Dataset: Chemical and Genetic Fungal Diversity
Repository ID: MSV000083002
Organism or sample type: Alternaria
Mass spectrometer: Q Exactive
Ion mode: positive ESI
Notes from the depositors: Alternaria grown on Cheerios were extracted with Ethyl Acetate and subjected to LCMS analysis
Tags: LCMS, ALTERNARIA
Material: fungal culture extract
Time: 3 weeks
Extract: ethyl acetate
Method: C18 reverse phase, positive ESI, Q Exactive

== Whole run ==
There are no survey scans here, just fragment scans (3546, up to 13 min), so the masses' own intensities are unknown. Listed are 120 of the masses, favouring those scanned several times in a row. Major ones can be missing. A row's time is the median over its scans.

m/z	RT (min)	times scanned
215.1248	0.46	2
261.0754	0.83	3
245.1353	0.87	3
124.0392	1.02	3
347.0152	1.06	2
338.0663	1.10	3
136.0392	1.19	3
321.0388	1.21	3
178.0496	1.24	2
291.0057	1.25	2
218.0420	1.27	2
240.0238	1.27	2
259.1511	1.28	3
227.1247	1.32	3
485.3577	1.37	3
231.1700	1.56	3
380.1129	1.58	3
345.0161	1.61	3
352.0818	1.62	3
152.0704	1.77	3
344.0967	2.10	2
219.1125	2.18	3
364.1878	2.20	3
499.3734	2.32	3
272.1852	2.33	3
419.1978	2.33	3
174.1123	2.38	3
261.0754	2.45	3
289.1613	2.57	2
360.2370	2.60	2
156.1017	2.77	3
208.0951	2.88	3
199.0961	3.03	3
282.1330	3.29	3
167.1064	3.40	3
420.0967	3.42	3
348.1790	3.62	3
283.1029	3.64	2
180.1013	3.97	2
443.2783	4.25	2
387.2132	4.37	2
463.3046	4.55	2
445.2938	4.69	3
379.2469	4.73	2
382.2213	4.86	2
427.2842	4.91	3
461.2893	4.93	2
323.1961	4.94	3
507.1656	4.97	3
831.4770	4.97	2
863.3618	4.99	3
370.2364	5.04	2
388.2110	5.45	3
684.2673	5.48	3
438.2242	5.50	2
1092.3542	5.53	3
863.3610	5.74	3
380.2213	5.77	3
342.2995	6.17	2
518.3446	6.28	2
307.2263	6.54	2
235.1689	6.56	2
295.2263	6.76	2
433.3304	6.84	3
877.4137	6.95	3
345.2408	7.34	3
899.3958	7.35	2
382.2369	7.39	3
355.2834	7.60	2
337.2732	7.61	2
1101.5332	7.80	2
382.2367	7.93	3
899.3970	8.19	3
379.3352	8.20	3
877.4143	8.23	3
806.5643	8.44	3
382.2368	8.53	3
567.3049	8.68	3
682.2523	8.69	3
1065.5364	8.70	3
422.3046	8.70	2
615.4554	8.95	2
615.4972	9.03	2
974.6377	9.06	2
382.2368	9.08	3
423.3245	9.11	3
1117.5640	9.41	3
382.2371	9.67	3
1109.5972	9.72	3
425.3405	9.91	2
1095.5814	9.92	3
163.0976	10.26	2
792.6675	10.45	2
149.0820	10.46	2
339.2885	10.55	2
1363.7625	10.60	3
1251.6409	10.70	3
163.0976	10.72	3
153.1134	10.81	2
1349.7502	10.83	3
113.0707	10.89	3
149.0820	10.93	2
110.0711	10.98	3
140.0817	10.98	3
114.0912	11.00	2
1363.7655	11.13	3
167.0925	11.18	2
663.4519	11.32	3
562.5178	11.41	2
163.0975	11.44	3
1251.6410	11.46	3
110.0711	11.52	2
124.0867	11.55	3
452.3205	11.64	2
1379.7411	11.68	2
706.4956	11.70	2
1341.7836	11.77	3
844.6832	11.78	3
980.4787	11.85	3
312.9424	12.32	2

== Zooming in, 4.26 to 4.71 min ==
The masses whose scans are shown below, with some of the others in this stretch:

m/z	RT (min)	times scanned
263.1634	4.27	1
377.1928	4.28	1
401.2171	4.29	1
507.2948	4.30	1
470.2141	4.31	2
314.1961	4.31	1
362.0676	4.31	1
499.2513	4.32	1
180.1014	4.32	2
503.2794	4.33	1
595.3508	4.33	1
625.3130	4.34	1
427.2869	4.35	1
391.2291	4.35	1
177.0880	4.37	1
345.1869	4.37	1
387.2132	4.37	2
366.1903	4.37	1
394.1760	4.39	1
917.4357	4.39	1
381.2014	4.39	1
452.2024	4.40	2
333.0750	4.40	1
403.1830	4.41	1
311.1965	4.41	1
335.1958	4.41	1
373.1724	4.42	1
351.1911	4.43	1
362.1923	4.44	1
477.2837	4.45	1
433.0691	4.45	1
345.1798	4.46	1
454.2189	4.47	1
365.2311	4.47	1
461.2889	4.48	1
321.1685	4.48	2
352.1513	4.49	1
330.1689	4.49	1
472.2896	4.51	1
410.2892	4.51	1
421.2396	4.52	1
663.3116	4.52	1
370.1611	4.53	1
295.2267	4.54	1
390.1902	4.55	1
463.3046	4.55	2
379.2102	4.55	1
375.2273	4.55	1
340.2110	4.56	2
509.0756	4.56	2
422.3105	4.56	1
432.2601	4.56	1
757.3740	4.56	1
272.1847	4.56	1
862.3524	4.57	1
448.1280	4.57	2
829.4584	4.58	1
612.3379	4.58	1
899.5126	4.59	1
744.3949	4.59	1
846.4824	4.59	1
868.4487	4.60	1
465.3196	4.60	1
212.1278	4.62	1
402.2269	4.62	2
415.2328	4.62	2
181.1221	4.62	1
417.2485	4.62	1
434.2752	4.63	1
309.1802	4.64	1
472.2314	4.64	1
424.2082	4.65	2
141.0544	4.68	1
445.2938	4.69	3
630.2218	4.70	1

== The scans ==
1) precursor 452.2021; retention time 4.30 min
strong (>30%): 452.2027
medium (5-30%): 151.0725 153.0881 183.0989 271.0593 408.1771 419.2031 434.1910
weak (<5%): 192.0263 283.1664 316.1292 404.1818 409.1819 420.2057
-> Best ion formula, uncertain: C24H31NNaO6+. Another ion of the same compound would help confirm this. Estimated probability 0.64.
Assigned peaks:
m/z 151.0725 C7H12NaO2+
m/z 153.0881 C7H14NaO2+
m/z 183.0989 C8H16NaO3+
m/z 192.0263 C7H7NNaO4+
m/z 271.0593 C15H11O5+
m/z 283.1664 C17H24NaO2+
m/z 316.1292 C19H19NNaO2+
m/z 404.1818 C23H27NNaO4+
m/z 408.1771 C22H27NNaO5+
m/z 452.2027 precursor

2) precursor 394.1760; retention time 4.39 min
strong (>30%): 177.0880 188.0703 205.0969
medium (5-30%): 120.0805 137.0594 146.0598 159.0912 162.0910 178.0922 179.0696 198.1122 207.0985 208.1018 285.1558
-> Fragments with one fitting formula: 159.0912 C10H11N2+, 120.0805 C8H10N+.

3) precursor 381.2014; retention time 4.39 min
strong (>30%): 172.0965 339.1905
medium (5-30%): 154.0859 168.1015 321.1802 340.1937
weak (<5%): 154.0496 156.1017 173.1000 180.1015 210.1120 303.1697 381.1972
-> Best ion formula, uncertain: C19H29N2O6+. Estimated probability 0.74.
Assigned peaks:
m/z 154.0859 C8H12NO2+
m/z 156.1017 C8H14NO2+
m/z 168.1015 C9H14NO2+
m/z 172.0965 C8H14NO3+
m/z 180.1015 C10H14NO2+
m/z 303.1697 C17H23N2O3+
m/z 321.1802 C17H25N2O4+
m/z 339.1905 C17H27N2O5+
m/z 381.1972 precursor

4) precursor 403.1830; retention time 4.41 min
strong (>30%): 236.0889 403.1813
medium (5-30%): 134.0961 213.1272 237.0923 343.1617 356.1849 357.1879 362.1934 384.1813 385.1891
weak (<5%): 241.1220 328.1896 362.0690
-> The ion is C19H28N2NaO6+. Another ion of the same compound would help confirm this. Estimated probability 0.90.
Assigned peaks:
m/z 134.0961 C9H12N+
m/z 213.1272 C15H17O+
m/z 236.0889 C10H15NNaO4+
m/z 241.1220 C16H17O2+
m/z 343.1617 C17H24N2NaO4+
m/z 403.1813 precursor

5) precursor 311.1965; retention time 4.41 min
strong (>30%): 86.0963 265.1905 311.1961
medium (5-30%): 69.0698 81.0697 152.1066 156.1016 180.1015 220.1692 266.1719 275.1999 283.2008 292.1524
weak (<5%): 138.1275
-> Best ion formula, uncertain: C16H27N2O4+. A better scan would help confirm this. Estimated probability 0.75.
Assigned peaks:
m/z 69.0698 C5H9+
m/z 81.0697 C6H9+
m/z 86.0963 C5H12N+
m/z 138.1275 C9H16N+
m/z 152.1066 C9H14NO+
m/z 156.1016 C8H14NO2+
m/z 180.1015 C10H14NO2+
m/z 220.1692 C14H22NO+
m/z 265.1905 C15H25N2O2+
m/z 283.2008 C15H27N2O3+
m/z 311.1961 precursor

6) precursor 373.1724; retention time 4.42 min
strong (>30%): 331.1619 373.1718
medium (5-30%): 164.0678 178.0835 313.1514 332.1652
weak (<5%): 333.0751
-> Best ion formula, uncertain: C18H26N2NaO5+. Estimated probability 0.58.
Assigned peaks:
m/z 164.0678 C7H11NNaO2+
m/z 178.0835 C8H13NNaO2+
m/z 313.1514 C16H22N2NaO3+
m/z 331.1619 C16H24N2NaO4+
m/z 373.1718 precursor
Ranked candidates for C18H26N2O5 [M+Na]+:
COC(=O)C(Cc1ccc(O)cc1)NC(=O)C(CC(C)C)NC(C)=O 0.06
COc1ccc(N(CCC(=O)NCC2CCCO2)C(C)=O)c(OC)c1 0.05
COc1ccc(N(CCNC(=O)C2CCOCC2)C(C)=O)c(OC)c1 0.04
something else 0.85

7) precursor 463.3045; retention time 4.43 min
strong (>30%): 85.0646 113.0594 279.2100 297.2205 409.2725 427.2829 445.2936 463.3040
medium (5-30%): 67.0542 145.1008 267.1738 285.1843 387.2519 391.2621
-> Ion C27H43O6+, likely [M+H]+ of C27H42O6; structure open. Estimated probability 0.81. Likely class: Steroids and steroid derivatives.
Assigned peaks:
m/z 67.0542 C5H7+
m/z 85.0646 C5H9O+
m/z 113.0594 C6H9O2+
m/z 145.1008 C11H13+
m/z 285.1843 C19H25O2+
m/z 297.2205 C21H29O+
m/z 387.2519 C24H35O4+
m/z 391.2621 C27H35O2+
m/z 409.2725 C27H37O3+
m/z 427.2829 C27H39O4+
m/z 445.2936 C27H41O5+
m/z 463.3040 precursor

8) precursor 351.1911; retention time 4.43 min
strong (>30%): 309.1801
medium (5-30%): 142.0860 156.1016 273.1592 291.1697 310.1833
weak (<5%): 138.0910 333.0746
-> Precursor loses C2H2O to 309.1801, C2H4O2 to 291.1697. Ranked ion formulas (unconfirmed): C18H27N2O5+ 0.68. Top candidate: [M+H]+ of C18H26N2O5. If C18H27N2O5+: fragments: 309.1801 C16H25N2O4+, 291.1697 C16H23N2O3+, 273.1592 C16H21N2O2+, 156.1016 C8H14NO2+, 142.0860 C7H12NO2+.

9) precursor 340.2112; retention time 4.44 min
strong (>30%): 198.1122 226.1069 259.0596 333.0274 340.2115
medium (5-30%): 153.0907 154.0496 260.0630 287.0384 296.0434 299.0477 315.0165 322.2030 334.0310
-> Best ion formula, uncertain: C18H30NO5+. A better scan would help confirm this. Some main peaks are unassigned, so the spectrum may be mixed.

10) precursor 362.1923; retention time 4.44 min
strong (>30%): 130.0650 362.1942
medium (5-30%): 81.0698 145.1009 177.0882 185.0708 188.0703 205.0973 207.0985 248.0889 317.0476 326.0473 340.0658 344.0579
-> Ion C18H29NNaO5+, likely [M+Na]+ of C18H29NO5; structure open. A better scan would help confirm this. Estimated probability 0.72.
Assigned peaks:
m/z 81.0698 C6H9+
m/z 130.0650 C9H8N+
m/z 145.1009 C11H13+
m/z 177.0882 C9H14NaO2+
m/z 188.0703 C11H10NO2+
m/z 207.0985 C10H16NaO3+
m/z 248.0889 C11H15NNaO4+
m/z 362.1942 precursor

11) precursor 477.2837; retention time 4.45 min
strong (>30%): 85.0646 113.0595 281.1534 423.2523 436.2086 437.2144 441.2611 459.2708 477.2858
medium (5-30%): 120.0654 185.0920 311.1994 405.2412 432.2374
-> The ion is C27H41O7+.

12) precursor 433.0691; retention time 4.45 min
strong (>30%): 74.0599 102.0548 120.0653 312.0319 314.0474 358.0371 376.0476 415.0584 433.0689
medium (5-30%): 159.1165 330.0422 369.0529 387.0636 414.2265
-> Ion C19H17N2O8S+, likely [M+H]+ of C19H16N2O8S; structure open. Estimated probability 0.80.
Assigned peaks:
m/z 74.0599 C3H8NO+
m/z 102.0548 C4H8NO2+
m/z 312.0319 C16H10NO4S+
m/z 314.0474 C16H12NO4S+
m/z 330.0422 C16H12NO5S+
m/z 358.0371 C17H12NO6S+
m/z 369.0529 C18H13N2O5S+
m/z 376.0476 C17H14NO7S+
m/z 387.0636 C18H15N2O6S+
m/z 415.0584 C19H15N2O7S+
m/z 433.0689 precursor

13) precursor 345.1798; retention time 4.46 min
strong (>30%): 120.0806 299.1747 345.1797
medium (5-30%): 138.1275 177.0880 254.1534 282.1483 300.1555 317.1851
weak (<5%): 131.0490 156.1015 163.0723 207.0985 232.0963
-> Ion C19H25N2O4+, likely [M+H]+ of C19H24N2O4; structure open. Estimated probability 0.75. Likely class: Carboxylic acids and derivatives.
Assigned peaks:
m/z 120.0806 C8H10N+
m/z 131.0490 C9H7O+
m/z 138.1275 C9H16N+
m/z 156.1015 C8H14NO2+
m/z 232.0963 C13H14NO3+
m/z 254.1534 C17H20NO+
m/z 282.1483 C18H20NO2+
m/z 299.1747 C18H23N2O2+
m/z 317.1851 C18H25N2O3+
m/z 345.1797 precursor

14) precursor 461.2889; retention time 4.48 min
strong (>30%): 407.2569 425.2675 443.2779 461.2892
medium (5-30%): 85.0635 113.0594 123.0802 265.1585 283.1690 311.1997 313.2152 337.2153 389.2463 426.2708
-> Ion C27H41O6+, likely [M+H]+ of C27H40O6; structure open. Estimated probability 0.75.
Assigned peaks:
m/z 113.0594 C6H9O2+
m/z 123.0802 C8H11O+
m/z 283.1690 C19H23O2+
m/z 311.1997 C21H27O2+
m/z 313.2152 C21H29O2+
m/z 389.2463 C27H33O2+
m/z 407.2569 C27H35O3+
m/z 425.2675 C27H37O4+
m/z 443.2779 C27H39O5+
m/z 461.2892 precursor

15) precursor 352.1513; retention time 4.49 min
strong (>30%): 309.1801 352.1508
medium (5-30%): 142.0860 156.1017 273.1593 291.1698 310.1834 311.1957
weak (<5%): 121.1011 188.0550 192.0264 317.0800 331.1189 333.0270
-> Best ion formula, uncertain: C19H23NNaO4+.

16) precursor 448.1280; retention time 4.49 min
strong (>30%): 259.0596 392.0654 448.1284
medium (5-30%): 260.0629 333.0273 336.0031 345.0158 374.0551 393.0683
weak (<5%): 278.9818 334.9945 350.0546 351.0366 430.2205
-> Precursor loses C4H8 to 392.0654. Ranked ion formulas (unconfirmed): C18H28NO8P2+ 0.43.

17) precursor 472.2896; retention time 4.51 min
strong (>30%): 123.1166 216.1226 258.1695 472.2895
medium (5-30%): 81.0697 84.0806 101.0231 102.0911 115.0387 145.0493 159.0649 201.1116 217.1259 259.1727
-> Best ion formula, uncertain: C24H42NO8+. A better scan would help confirm this. Estimated probability 0.78.
Assigned peaks:
m/z 81.0697 C6H9+
m/z 84.0806 C5H10N+
m/z 101.0231 C4H5O3+
m/z 102.0911 C5H12NO+
m/z 115.0387 C5H7O3+
m/z 123.1166 C9H15+
m/z 145.0493 C6H9O4+
m/z 159.0649 C7H11O4+
m/z 201.1116 C10H17O4+
m/z 216.1226 C10H18NO4+
m/z 258.1695 C13H24NO4+
m/z 472.2895 precursor

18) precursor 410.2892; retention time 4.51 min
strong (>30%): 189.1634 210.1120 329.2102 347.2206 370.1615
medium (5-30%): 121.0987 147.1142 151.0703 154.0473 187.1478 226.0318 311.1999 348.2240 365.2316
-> Best ion formula, uncertain: C23H40NO5+. A better scan would help confirm this. Estimated probability 0.76.
Assigned peaks:
m/z 187.1478 C14H19+
m/z 189.1634 C14H21+
m/z 210.1120 C11H16NO3+
m/z 311.1999 C21H27O2+
m/z 329.2102 C21H29O3+
m/z 347.2206 C21H31O4+
m/z 365.2316 C21H33O5+
Ranked candidates for C23H36O5 [M+NH4]+:
20,22-dihydrodigoxigenin, CC12CCC(O)CC1CCC1C2CC(O)C2(C)C(C3COC(=O)C3)CCC12O 0.10
something else 0.90

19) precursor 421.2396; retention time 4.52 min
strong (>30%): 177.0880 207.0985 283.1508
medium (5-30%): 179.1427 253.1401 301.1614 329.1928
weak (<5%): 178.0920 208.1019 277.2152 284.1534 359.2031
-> [M+H]+ of C16H32N6O7, probably COCOCN(COC)c1nc(N(COC)COC)nc(N(COC)COC)n1. Estimated probability 0.76. Likely class: Organonitrogen compounds.
Assigned peaks:
m/z 177.0880 C7H9N6+
m/z 179.1427 C12H19O+
m/z 207.0985 C8H11N6O+
m/z 301.1614 C11H21N6O4+
m/z 329.1928 C13H25N6O4+
Ranked candidates for C16H32N6O7 [M+H]+:
COCOCN(COC)c1nc(N(COC)COC)nc(N(COC)COC)n1 0.76
something else 0.24

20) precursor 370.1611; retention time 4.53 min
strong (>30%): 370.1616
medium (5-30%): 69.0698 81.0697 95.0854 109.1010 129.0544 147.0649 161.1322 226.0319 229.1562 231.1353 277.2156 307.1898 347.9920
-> Fragments with one fitting formula: 161.1322 C12H17+, 147.0649 C6H11O4+, 129.0544 C6H9O3+, 109.1010 C8H13+, 95.0854 C7H11+, 81.0697 C6H9+, 69.0698 C5H9+.

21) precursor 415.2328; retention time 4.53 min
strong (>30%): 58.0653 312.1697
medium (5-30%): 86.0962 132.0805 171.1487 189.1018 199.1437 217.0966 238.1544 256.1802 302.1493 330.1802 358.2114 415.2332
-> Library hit: Tentoxin; C22H30N4O4; [M+H]+; N1(C)C(=O)CNC(=O)C(=Cc2ccccc2)N(C)C(=O)C(CC(C)C)NC(=O)C1C. Isomers are not excluded. Belongs to Organic acids and derivatives / Carboxylic acids and derivatives.
Assigned peaks:
m/z 58.0653 C3H8N+
m/z 86.0962 C5H12N+
m/z 132.0805 C9H10N+
m/z 171.1487 C9H19N2O+
m/z 189.1018 C11H13N2O+
m/z 199.1437 C10H19N2O2+
m/z 217.0966 C12H13N2O2+
m/z 238.1544 C12H20N3O2+
m/z 256.1802 C16H22N3+
m/z 302.1493 C16H20N3O3+
m/z 312.1697 C18H22N3O2+
m/z 330.1802 C18H24N3O3+
m/z 358.2114 C20H28N3O3+
m/z 415.2332 precursor

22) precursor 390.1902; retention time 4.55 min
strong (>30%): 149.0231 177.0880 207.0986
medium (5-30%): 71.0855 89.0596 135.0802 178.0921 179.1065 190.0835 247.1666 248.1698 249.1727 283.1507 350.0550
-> The ion is C21H28NO6+. A better scan would help confirm this.

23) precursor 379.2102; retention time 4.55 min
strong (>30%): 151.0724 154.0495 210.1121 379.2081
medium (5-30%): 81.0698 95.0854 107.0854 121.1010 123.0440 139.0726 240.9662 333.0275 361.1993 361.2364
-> Precursor loses H2O to 361.1993. Fragments with one fitting formula: 154.0495 C7H8NO3+, 123.0440 C7H7O2+, 121.1010 C9H13+, 107.0854 C8H11+, 95.0854 C7H11+, 81.0698 C6H9+.

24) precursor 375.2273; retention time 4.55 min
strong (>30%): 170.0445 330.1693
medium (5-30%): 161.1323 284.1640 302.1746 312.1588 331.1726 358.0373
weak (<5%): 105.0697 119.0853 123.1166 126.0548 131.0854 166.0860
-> Precursor loses C2H7N to 330.1693, C3H9NO2 to 284.1640. Fragments with one fitting formula: 170.0445 C7H8NO4+, 161.1323 C12H17+. Ranked ion formulas (unconfirmed): C21H31N2O4+ 0.46.

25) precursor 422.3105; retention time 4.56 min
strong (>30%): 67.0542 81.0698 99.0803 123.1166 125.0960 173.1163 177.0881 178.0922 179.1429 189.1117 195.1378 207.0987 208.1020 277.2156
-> Likely the lipid MG 18:1;O3 (C21H40O7, [M+NH4]+). A better scan would help confirm this. Estimated probability 0.78.
Assigned peaks:
m/z 67.0542 C5H7+
m/z 81.0698 C6H9+
m/z 99.0803 C6H11O+
m/z 123.1166 C9H15+
m/z 125.0960 C8H13O+
m/z 173.1163 C9H17O3+
m/z 179.1429 C12H19O+
m/z 189.1117 C9H17O4+
m/z 195.1378 C12H19O2+
m/z 277.2156 C18H29O2+

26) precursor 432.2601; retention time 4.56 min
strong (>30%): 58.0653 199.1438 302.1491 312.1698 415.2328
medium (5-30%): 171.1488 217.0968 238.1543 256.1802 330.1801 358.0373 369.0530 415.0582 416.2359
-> Elutes with scan 21, and together they fit one molecule, C22H30N4O4, as [M+H]+ there and [M+NH4]+ here. Tentatively Tentoxin, CC(C)CC1NC(=O)C(C)N(C)C(=O)CNC(=O)C(=Cc2ccccc2)N(C)C1=O or a related isomer (C22H30N4O4, [M+NH4]+). Estimated probability 0.66. Likely class: Carboxylic acids and derivatives.
Assigned peaks:
m/z 58.0653 C3H8N+
m/z 171.1488 C9H19N2O+
m/z 199.1438 C10H19N2O2+
m/z 217.0968 C12H13N2O2+
m/z 238.1543 C12H20N3O2+
m/z 256.1802 C16H22N3+
m/z 302.1491 C16H20N3O3+
m/z 312.1698 C18H22N3O2+
m/z 330.1801 C18H24N3O3+
m/z 415.2328 C22H31N4O4+

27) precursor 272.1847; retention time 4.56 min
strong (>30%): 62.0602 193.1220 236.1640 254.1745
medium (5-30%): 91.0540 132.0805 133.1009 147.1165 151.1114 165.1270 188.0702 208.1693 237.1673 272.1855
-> Tentatively the lipid NAE 12:2;O2 (C14H25NO4, [M+H]+). Estimated probability 0.52.
Assigned peaks:
m/z 62.0602 C2H8NO+
m/z 91.0540 C7H7+
m/z 132.0805 C9H10N+
m/z 133.1009 C10H13+
m/z 147.1165 C11H15+
m/z 151.1114 C10H15O+
m/z 165.1270 C11H17O+
m/z 193.1220 C12H17O2+
m/z 208.1693 C13H22NO+
m/z 236.1640 C14H22NO2+
m/z 254.1745 C14H24NO3+
m/z 272.1855 precursor

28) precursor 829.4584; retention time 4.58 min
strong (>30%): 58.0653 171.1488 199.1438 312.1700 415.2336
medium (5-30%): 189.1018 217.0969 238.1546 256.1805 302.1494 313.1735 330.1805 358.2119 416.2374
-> Appears at about the same time as scan 21, and the two masses fit one molecule, C22H30N4O4, as [M+H]+ there and [2M+H]+ here. So this ion is probably C44H61N8O8+.
Assigned peaks:
m/z 58.0653 C3H8N+
m/z 171.1488 C9H19N2O+
m/z 189.1018 C11H13N2O+
m/z 199.1438 C10H19N2O2+
m/z 217.0969 C12H13N2O2+
m/z 238.1546 C12H20N3O2+
m/z 256.1805 C16H22N3+
m/z 302.1494 C16H20N3O3+
m/z 312.1700 C18H22N3O2+
m/z 330.1805 C18H24N3O3+
m/z 358.2119 C20H28N3O3+

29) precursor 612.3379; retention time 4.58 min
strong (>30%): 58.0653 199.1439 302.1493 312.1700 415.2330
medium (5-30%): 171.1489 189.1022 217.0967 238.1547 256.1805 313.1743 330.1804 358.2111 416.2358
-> Fragments with one fitting formula: 171.1489 C9H19N2O+, 58.0653 C3H8N+. Ranked ion formulas (unconfirmed): C32H46N5O7+ 0.16.

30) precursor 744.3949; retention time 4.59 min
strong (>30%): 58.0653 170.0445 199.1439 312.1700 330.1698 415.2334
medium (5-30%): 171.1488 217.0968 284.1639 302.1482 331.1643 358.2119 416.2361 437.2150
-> Fragments with one fitting formula: 171.1488 C9H19N2O+, 170.0445 C7H8NO4+, 58.0653 C3H8N+.

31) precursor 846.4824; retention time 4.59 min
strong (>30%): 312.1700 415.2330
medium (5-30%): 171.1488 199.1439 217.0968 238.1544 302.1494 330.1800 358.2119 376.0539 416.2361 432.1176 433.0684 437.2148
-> Comes out with scan 21, and together they fit one molecule, C22H30N4O4, as [M+H]+ there and [2M+NH4]+ here. [2M+NH4]+ of C22H30N4O4; probably Tentoxin, CC(C)CC1NC(=O)C(C)N(C)C(=O)CNC(=O)C(=Cc2ccccc2)N(C)C1=O or a near isomer. Another ion of the same compound would help confirm this. Estimated probability 0.74.
Assigned peaks:
m/z 171.1488 C9H19N2O+
m/z 199.1439 C10H19N2O2+
m/z 217.0968 C12H13N2O2+
m/z 238.1544 C12H20N3O2+
m/z 302.1494 C16H20N3O3+
m/z 312.1700 C18H22N3O2+
m/z 330.1800 C18H24N3O3+
m/z 358.2119 C20H28N3O3+
m/z 432.1176 C23H18N3O6+

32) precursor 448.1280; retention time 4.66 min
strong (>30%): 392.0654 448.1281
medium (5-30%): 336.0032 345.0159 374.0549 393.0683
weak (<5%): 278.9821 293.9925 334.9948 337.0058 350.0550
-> Likely metal adduct ion. Estimated probability 0.50.

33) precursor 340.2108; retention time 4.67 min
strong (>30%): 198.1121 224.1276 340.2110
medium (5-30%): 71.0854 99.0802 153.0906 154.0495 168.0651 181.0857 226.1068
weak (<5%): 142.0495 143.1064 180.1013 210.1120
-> Ion C18H30NO5+, likely [M+H]+ of C18H29NO5; structure open. Estimated probability 0.87.
Assigned peaks:
m/z 71.0854 C5H11+
m/z 99.0802 C6H11O+
m/z 142.0495 C6H8NO3+
m/z 143.1064 C8H15O2+
m/z 153.0906 C9H13O2+
m/z 154.0495 C7H8NO3+
m/z 168.0651 C8H10NO3+
m/z 180.1013 C10H14NO2+
m/z 181.0857 C10H13O3+
m/z 198.1121 C10H16NO3+
m/z 210.1120 C11H16NO3+
m/z 224.1276 C12H18NO3+
m/z 226.1068 C11H16NO4+
m/z 340.2110 precursor

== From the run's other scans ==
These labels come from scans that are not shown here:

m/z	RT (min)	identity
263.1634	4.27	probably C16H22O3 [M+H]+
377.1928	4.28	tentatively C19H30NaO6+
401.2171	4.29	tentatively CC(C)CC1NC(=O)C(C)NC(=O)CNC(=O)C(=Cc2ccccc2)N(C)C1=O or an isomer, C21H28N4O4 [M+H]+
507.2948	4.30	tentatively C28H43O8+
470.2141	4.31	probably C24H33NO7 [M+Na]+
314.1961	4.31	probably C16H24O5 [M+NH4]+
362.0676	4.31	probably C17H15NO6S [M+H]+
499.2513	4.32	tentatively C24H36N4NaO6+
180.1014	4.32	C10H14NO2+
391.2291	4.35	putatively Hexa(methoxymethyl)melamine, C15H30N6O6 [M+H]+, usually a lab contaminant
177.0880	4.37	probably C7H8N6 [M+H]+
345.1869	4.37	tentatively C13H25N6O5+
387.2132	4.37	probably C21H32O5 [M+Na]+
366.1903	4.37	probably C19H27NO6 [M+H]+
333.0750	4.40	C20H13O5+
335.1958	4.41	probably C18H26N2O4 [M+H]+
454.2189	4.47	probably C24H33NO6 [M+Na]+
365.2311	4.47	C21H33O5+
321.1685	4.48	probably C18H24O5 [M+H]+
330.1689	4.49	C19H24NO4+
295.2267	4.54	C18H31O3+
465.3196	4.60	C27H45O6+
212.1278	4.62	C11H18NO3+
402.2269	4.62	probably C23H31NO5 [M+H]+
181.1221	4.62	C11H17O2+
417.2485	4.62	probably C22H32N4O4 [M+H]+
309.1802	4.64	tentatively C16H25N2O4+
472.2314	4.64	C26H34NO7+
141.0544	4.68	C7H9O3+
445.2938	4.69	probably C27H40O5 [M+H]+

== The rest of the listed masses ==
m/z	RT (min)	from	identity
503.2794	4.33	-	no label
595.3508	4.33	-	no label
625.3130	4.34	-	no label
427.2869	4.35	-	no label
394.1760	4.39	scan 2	no label
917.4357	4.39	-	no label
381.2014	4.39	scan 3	tentatively C19H29N2O6+
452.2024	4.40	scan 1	tentatively C24H31NNaO6+
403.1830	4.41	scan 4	probably C19H28N2NaO6+
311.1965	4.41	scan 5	tentatively C16H27N2O4+
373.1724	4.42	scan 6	tentatively C18H26N2NaO5+
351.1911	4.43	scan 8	no label
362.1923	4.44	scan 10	probably C18H29NO5 [M+Na]+
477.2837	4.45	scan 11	probably C27H41O7+
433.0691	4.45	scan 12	probably C19H16N2O8S [M+H]+
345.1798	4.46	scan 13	probably C19H24N2O4 [M+H]+
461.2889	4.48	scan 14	probably C27H40O6 [M+H]+
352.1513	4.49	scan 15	tentatively C19H23NNaO4+
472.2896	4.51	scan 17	tentatively C24H42NO8+
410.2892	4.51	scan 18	tentatively C23H40NO5+
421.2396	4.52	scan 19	likely COCOCN(COC)c1nc(N(COC)COC)nc(N(COC)COC)n1, C16H32N6O7 [M+H]+, usually a lab contaminant
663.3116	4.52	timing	probably [2M+Na]+ of the molecule that gives 321.1685 (C18H24O5)
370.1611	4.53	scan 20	no label
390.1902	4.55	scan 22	probably C21H28NO6+
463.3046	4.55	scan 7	probably C27H42O6 [M+H]+
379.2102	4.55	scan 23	no label
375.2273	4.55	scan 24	no label
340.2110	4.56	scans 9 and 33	probably C18H29NO5 [M+H]+
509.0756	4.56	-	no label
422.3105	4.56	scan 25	likely MG 18:1;O3, C21H40O7 [M+NH4]+
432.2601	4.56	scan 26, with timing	probably [M+NH4]+ of the molecule that gives 415.2328 (putatively Tentoxin or an isomer)
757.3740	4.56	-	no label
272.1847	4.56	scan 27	tentatively NAE 12:2;O2, C14H25NO4 [M+H]+
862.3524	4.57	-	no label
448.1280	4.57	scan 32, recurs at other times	probably a metal adduct ion (perhaps background, or a peak's tail)
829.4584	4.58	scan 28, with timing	probably [2M+H]+ of the molecule that gives 415.2328 (putatively Tentoxin or an isomer)
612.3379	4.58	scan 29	no label
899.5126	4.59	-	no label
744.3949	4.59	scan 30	no label
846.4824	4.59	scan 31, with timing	probably [2M+NH4]+ of the molecule that gives 415.2328 (putatively Tentoxin or an isomer)
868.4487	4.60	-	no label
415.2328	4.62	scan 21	putatively Tentoxin or an isomer, C22H30N4O4 [M+H]+
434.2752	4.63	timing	probably [M+NH4]+ of the molecule that gives 417.2485 (C22H32N4O4)
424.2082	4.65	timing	probably [M+Na]+ of the molecule that gives 402.2269 (C23H31NO5)
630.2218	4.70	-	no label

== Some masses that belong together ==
- At 4.48 min, 2 masses probably come from one molecule, C18H24O5: 321.1685 [M+H]+ and 663.3116 [2M+Na]+.
- At 4.62 min, 2 masses probably come from one molecule, C23H31NO5: 402.2269 [M+H]+ and 424.2082 [M+Na]+.
- At 4.62 min, 4 masses probably come from one molecule, putatively Tentoxin or an isomer (C22H30N4O4): 415.2328 [M+H]+, 432.2601 [M+NH4]+, 829.4584 [2M+H]+ and 846.4824 [2M+NH4]+.
- At 4.62 min, 2 masses probably come from one molecule, C22H32N4O4: 417.2485 [M+H]+ and 434.2752 [M+NH4]+.